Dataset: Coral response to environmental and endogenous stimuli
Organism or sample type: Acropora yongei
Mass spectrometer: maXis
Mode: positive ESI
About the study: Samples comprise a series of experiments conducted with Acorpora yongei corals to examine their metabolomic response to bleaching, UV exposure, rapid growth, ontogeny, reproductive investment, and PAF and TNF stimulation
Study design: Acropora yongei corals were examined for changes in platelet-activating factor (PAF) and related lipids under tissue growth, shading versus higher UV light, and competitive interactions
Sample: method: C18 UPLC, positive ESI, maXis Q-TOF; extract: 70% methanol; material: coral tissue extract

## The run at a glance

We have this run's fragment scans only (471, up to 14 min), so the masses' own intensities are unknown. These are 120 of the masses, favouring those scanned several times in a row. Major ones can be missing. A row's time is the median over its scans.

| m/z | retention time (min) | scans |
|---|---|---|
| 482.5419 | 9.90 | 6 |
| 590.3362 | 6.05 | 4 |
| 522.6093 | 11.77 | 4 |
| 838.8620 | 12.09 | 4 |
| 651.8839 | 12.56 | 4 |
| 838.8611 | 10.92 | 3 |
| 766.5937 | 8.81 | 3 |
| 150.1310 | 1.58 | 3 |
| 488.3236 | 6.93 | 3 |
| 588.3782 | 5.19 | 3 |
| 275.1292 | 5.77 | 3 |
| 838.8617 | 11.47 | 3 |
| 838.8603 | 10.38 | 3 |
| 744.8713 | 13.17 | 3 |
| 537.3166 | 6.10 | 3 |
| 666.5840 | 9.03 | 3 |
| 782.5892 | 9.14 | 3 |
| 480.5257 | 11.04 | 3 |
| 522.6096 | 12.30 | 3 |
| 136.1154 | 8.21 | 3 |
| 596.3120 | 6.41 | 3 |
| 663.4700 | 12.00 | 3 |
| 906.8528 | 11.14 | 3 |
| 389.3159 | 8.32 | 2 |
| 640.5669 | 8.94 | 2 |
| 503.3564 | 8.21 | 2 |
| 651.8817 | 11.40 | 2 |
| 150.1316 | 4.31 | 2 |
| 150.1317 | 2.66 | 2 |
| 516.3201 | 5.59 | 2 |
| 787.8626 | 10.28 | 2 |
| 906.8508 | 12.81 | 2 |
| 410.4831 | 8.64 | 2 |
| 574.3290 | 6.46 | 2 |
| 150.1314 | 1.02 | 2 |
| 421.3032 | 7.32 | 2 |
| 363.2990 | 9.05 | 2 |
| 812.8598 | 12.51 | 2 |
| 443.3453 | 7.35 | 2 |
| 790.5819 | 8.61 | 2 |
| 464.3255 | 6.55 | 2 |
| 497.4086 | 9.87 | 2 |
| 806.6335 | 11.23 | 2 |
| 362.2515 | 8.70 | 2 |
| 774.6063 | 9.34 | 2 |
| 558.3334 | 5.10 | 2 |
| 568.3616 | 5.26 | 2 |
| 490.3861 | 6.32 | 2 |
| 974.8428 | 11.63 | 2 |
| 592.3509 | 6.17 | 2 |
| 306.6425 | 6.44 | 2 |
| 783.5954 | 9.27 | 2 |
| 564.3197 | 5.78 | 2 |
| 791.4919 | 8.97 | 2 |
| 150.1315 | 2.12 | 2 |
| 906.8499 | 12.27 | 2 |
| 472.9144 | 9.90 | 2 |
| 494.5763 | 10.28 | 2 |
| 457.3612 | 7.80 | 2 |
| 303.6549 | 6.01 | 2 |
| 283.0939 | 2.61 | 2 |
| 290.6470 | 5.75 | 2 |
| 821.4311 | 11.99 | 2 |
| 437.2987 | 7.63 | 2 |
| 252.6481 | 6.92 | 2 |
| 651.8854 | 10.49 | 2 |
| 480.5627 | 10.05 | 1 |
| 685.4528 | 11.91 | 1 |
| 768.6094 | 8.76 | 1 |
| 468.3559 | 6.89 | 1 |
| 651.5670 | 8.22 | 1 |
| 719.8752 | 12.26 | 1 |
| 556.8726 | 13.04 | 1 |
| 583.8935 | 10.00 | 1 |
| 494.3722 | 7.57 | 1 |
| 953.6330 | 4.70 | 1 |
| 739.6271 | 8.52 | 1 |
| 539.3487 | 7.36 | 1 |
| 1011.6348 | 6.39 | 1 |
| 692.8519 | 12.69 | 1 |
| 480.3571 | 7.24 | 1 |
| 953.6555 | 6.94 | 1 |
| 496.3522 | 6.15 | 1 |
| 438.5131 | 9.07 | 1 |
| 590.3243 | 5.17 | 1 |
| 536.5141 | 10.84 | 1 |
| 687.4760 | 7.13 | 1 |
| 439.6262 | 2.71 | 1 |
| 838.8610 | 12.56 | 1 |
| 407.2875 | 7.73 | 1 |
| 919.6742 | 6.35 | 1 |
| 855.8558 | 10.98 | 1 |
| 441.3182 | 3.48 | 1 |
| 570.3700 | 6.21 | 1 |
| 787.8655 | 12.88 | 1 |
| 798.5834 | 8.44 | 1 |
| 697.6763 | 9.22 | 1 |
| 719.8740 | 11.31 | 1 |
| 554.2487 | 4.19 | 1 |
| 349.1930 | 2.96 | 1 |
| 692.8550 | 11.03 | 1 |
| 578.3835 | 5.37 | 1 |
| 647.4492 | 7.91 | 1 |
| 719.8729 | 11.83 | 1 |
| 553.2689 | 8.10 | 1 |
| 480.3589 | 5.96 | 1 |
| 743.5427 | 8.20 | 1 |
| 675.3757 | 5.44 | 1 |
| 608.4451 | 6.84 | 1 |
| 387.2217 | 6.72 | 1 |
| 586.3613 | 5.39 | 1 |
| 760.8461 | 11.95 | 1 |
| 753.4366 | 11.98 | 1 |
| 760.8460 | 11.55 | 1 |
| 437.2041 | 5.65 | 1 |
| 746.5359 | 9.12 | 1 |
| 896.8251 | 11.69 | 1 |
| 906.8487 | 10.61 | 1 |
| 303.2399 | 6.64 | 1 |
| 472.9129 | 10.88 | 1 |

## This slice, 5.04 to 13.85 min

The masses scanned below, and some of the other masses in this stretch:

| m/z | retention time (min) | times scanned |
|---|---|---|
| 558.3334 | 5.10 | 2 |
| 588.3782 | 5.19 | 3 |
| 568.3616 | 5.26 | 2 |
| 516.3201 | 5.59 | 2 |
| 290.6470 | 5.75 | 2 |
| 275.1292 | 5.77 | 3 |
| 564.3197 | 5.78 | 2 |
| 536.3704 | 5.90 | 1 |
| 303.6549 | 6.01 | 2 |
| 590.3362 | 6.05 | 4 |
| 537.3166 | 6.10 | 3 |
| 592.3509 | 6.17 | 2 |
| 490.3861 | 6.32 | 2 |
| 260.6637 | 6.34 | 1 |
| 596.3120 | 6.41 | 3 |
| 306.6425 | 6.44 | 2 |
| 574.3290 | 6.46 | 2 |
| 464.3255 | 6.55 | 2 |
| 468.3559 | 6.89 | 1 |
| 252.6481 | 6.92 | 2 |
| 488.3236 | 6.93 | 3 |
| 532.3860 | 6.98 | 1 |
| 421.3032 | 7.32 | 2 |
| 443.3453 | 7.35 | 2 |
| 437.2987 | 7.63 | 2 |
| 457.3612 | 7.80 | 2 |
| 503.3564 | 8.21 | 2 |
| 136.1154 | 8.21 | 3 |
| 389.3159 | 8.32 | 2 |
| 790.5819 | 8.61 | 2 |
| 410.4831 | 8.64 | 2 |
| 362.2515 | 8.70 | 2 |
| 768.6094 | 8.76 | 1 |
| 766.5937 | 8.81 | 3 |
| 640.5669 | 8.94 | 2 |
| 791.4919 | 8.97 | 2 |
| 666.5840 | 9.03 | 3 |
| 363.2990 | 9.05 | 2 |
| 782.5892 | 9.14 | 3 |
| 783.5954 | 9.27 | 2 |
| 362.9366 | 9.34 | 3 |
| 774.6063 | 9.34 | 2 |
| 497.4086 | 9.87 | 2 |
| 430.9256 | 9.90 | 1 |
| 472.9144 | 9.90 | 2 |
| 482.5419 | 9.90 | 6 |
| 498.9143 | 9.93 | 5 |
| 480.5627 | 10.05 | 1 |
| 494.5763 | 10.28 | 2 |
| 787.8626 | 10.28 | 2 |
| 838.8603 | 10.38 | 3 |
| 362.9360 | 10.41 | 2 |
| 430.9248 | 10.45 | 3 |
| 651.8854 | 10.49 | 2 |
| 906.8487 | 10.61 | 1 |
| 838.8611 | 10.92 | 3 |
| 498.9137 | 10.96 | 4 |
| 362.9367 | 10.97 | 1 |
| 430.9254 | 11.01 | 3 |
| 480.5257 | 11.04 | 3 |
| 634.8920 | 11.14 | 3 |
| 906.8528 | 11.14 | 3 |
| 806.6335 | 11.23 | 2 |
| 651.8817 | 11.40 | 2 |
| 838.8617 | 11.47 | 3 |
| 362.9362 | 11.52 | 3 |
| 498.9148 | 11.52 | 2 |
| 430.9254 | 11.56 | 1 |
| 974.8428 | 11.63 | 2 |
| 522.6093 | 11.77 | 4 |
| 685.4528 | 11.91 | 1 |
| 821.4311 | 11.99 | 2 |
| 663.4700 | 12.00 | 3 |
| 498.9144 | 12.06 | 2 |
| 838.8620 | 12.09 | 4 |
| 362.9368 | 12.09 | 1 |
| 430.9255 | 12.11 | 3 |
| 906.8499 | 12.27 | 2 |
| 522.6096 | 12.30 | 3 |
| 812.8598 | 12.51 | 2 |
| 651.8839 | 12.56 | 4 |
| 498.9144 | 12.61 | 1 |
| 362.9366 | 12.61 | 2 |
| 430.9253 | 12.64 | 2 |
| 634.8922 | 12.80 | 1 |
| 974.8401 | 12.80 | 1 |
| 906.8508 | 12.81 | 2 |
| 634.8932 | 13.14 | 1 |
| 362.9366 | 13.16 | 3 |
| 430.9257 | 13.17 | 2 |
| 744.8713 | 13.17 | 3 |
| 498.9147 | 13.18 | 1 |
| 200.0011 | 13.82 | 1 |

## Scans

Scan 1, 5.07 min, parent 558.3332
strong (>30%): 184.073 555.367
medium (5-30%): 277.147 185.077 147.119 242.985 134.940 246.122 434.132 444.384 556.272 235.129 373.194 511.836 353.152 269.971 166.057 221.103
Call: Ion formula probably C27H49N3O7P+. A better scan would help confirm this.

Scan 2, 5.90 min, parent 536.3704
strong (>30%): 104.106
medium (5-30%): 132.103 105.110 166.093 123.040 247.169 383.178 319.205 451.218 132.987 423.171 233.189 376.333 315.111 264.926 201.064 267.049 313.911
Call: A weak lead: LPC 19:1, C27H54NO7P, [M+H]+.
Assigned peaks: 319.205 = C16H32O4P+ | 247.169 = C16H23O2+ | 233.189 = C16H25O+ | 132.103 = C6H14NO2+ | 104.106 = C5H14NO+

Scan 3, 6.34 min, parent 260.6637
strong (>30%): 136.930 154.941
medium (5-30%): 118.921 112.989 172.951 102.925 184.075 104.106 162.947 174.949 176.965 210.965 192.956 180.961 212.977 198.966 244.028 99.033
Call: Likely inorganic or metal-containing ion.

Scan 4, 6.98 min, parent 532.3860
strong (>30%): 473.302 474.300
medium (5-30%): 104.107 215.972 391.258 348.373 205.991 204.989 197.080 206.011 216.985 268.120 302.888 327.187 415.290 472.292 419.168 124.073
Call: Ion formula probably C28H54NO8+. The call may need more than this one scan.

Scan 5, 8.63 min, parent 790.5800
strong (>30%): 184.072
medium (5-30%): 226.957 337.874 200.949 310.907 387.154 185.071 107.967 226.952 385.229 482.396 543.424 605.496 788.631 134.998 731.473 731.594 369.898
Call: A weak lead: PC O-38:7, C46H80NO7P, [M+H]+. A better scan would help confirm this.
Assigned peaks: 184.072 = C5H15NO4P+

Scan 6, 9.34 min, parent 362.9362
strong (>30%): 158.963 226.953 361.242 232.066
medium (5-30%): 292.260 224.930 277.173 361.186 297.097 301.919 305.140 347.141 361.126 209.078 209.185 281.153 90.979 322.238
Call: Likely inorganic or metal-containing ion. A better scan would help confirm this.

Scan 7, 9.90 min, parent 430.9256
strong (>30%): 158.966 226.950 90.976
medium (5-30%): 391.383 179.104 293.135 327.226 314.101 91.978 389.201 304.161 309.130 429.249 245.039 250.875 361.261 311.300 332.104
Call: Likely inorganic or metal-containing ion. A better scan would help confirm this.

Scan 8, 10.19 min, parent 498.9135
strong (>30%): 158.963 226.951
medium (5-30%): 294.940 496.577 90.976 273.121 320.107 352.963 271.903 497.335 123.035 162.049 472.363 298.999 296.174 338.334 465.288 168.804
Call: Likely inorganic or metal-containing ion. A better scan would help confirm this.

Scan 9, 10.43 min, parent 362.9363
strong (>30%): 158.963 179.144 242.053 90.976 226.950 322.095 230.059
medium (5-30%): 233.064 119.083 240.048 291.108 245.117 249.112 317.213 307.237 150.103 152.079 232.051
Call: Likely inorganic or metal-containing ion. A better scan would help confirm this.

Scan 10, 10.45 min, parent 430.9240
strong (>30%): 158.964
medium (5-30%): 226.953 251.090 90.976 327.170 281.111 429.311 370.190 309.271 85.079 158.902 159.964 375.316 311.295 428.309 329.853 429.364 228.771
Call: Likely inorganic or metal-containing ion.

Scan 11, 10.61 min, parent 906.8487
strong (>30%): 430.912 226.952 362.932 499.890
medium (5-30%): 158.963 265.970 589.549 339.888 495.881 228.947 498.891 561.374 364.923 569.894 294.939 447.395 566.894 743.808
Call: Ion formula probably C57H112NO6+. Much of the strong signal is not assigned to this ion.

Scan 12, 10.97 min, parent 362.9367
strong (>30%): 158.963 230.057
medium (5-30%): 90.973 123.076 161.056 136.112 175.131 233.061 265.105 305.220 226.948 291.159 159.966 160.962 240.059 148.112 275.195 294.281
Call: Likely inorganic or metal-containing ion. A better scan would help confirm this.

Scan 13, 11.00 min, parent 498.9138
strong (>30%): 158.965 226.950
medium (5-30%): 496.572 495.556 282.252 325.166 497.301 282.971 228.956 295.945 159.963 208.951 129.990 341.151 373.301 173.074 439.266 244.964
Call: Likely inorganic or metal-containing ion. A better scan would help confirm this.

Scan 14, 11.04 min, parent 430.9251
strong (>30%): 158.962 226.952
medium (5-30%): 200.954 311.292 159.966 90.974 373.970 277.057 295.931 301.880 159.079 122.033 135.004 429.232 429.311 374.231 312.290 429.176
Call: Likely inorganic or metal-containing ion. A better scan would help confirm this.

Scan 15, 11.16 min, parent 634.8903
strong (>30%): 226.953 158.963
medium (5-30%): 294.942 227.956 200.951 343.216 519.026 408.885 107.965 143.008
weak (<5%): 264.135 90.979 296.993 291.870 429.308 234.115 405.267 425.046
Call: Likely inorganic or metal-containing ion.

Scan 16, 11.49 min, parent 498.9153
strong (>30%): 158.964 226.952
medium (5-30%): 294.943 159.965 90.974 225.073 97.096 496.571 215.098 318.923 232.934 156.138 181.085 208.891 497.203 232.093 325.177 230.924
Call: Likely inorganic or metal-containing ion.

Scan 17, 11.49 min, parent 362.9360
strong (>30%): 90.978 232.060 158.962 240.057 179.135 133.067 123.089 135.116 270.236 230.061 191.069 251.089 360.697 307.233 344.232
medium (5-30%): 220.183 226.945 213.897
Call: Likely inorganic or metal-containing ion. A better scan would help confirm this.

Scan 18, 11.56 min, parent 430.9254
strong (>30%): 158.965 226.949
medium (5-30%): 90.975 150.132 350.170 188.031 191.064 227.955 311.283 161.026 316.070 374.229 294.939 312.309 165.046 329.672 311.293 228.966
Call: Likely inorganic or metal-containing ion. A better scan would help confirm this.

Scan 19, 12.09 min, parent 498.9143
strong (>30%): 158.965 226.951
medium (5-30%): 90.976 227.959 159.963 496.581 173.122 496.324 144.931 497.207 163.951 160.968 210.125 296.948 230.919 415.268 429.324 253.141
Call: Likely inorganic or metal-containing ion. A better scan would help confirm this.

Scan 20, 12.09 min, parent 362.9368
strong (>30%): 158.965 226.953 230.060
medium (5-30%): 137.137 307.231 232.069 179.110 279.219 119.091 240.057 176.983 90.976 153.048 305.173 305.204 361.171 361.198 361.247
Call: Likely inorganic or metal-containing ion. A better scan would help confirm this.

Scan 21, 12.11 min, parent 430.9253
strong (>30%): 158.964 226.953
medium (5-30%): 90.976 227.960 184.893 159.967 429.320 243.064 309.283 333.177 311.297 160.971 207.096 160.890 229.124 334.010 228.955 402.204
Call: Likely inorganic or metal-containing ion.

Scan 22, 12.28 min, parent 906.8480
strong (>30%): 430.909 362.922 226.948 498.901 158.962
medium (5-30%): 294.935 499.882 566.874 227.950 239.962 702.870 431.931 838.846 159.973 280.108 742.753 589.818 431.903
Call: Ion formula probably C57H112NO6+. Much of the strong signal is not assigned to this ion.

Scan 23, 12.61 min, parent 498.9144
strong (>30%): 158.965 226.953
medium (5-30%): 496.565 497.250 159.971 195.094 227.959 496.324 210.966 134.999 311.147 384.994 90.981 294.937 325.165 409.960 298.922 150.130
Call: Likely inorganic or metal-containing ion.

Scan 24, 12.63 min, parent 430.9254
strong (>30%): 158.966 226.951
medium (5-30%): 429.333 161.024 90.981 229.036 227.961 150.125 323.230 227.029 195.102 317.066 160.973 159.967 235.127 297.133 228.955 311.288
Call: Likely inorganic or metal-containing ion. A better scan would help confirm this.

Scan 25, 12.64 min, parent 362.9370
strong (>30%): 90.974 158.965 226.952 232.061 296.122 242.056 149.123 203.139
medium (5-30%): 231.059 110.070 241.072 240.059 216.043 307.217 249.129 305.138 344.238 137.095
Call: Likely inorganic or metal-containing ion. A better scan would help confirm this.

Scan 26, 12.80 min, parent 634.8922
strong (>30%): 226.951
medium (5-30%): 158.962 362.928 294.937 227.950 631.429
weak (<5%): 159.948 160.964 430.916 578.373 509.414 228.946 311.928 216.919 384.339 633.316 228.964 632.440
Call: Likely inorganic or metal-containing ion.

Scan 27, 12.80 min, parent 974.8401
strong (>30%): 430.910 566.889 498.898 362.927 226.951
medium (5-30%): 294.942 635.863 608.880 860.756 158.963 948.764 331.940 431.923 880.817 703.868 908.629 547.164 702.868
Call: Ion formula probably C60H112NO8+. Much of the strong signal is not assigned to this ion.

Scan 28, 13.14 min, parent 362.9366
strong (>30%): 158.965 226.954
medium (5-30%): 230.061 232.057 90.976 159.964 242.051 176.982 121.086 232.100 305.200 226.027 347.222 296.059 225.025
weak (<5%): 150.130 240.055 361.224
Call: Likely inorganic or metal-containing ion.

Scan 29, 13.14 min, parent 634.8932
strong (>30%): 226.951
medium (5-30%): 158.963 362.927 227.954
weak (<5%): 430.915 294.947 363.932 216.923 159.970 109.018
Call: Likely inorganic or metal-containing ion.

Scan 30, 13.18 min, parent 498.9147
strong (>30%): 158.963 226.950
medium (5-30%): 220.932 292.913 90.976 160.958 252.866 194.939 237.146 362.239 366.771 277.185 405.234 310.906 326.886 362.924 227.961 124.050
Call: Likely inorganic or metal-containing ion. A better scan would help confirm this.

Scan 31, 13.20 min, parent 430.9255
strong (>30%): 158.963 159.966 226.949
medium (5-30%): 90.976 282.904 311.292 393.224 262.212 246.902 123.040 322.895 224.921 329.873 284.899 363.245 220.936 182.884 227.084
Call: Likely inorganic or metal-containing ion.

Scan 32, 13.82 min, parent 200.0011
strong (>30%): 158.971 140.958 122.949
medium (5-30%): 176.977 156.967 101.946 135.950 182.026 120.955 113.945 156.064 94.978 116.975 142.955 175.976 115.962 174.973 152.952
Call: Likely inorganic or metal-containing ion. A better scan would help confirm this.

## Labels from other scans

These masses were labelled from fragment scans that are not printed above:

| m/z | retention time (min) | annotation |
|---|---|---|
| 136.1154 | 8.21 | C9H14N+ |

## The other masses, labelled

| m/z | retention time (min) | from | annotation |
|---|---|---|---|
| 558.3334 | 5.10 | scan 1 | tentatively C27H49N3O7P+ |
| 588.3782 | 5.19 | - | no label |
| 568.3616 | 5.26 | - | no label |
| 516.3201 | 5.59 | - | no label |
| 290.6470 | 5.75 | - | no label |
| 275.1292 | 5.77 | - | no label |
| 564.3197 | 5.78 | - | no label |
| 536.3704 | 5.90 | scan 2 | tentatively LPC 19:1, C27H54NO7P [M+H]+ |
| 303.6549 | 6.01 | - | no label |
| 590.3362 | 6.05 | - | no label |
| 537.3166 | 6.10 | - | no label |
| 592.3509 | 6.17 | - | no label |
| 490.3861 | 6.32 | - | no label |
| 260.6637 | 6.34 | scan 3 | probably an inorganic or metal-containing ion |
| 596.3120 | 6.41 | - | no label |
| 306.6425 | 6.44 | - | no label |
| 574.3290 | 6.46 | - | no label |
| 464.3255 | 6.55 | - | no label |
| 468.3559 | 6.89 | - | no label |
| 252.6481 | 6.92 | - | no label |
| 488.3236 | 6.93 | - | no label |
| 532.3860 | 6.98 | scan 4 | tentatively C28H54NO8+ |
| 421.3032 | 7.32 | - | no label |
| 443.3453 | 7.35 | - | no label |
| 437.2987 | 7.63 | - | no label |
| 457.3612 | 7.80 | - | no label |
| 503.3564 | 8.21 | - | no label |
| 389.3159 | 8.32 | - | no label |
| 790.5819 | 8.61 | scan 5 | tentatively PC O-38:7, C46H80NO7P [M+H]+ |
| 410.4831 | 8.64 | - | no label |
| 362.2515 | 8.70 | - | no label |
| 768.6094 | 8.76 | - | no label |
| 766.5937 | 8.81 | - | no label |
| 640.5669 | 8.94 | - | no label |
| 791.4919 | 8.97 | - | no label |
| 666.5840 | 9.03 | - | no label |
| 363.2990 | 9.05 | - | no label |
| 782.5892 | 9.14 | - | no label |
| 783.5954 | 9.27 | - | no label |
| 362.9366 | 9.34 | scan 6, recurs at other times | probably an inorganic or metal-containing ion (perhaps background, or a peak's tail) |
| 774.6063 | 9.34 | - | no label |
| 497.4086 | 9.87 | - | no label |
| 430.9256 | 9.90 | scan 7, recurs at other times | probably an inorganic or metal-containing ion (perhaps background, or a peak's tail) |
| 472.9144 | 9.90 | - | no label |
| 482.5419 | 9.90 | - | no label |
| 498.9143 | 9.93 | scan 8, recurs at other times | probably an inorganic or metal-containing ion (perhaps background, or a peak's tail) |
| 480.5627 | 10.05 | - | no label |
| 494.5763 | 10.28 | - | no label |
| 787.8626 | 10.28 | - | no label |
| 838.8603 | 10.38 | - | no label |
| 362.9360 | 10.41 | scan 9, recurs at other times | probably an inorganic or metal-containing ion (perhaps background, or a peak's tail) |
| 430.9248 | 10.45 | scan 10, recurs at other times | probably an inorganic or metal-containing ion (perhaps background, or a peak's tail) |
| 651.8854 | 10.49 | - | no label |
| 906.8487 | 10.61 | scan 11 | tentatively C57H112NO6+ (the spectrum may be mixed) |
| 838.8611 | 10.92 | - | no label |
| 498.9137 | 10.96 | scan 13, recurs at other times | probably an inorganic or metal-containing ion (perhaps background, or a peak's tail) |
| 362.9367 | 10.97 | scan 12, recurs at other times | probably an inorganic or metal-containing ion (perhaps background, or a peak's tail) |
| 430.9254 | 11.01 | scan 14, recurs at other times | probably an inorganic or metal-containing ion (perhaps background, or a peak's tail) |
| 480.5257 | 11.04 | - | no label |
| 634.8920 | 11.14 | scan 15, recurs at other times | probably an inorganic or metal-containing ion (perhaps background, or a peak's tail) |
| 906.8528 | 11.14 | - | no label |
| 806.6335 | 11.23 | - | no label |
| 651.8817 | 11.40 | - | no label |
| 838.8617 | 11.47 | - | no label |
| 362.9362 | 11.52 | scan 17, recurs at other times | probably an inorganic or metal-containing ion (perhaps background, or a peak's tail) |
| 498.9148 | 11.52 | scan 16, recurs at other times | probably an inorganic or metal-containing ion (perhaps background, or a peak's tail) |
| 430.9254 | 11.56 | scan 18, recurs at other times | probably an inorganic or metal-containing ion (perhaps background, or a peak's tail) |
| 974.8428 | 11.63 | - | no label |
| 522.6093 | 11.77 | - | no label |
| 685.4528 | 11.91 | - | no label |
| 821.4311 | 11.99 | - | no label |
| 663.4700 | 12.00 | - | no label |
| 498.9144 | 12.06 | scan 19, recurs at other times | probably an inorganic or metal-containing ion (perhaps background, or a peak's tail) |
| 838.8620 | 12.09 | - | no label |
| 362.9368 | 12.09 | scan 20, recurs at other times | probably an inorganic or metal-containing ion (perhaps background, or a peak's tail) |
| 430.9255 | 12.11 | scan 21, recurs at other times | probably an inorganic or metal-containing ion (perhaps background, or a peak's tail) |
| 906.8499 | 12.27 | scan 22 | tentatively C57H112NO6+ (the spectrum may be mixed) |
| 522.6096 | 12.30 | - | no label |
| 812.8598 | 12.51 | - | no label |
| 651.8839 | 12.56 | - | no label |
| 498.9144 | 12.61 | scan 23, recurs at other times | probably an inorganic or metal-containing ion (perhaps background, or a peak's tail) |
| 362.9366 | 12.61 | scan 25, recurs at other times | probably an inorganic or metal-containing ion (perhaps background, or a peak's tail) |
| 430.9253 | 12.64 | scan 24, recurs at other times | probably an inorganic or metal-containing ion (perhaps background, or a peak's tail) |
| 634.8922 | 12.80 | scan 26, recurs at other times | probably an inorganic or metal-containing ion (perhaps background, or a peak's tail) |
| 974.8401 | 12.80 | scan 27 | tentatively C60H112NO8+ (the spectrum may be mixed) |
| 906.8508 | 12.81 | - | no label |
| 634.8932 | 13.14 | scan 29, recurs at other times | probably an inorganic or metal-containing ion (perhaps background, or a peak's tail) |
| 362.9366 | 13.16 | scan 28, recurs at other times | probably an inorganic or metal-containing ion (perhaps background, or a peak's tail) |
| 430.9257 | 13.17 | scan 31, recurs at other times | probably an inorganic or metal-containing ion (perhaps background, or a peak's tail) |
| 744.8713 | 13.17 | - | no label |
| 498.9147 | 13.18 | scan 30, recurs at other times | probably an inorganic or metal-containing ion (perhaps background, or a peak's tail) |
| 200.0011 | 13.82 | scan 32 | probably an inorganic or metal-containing ion |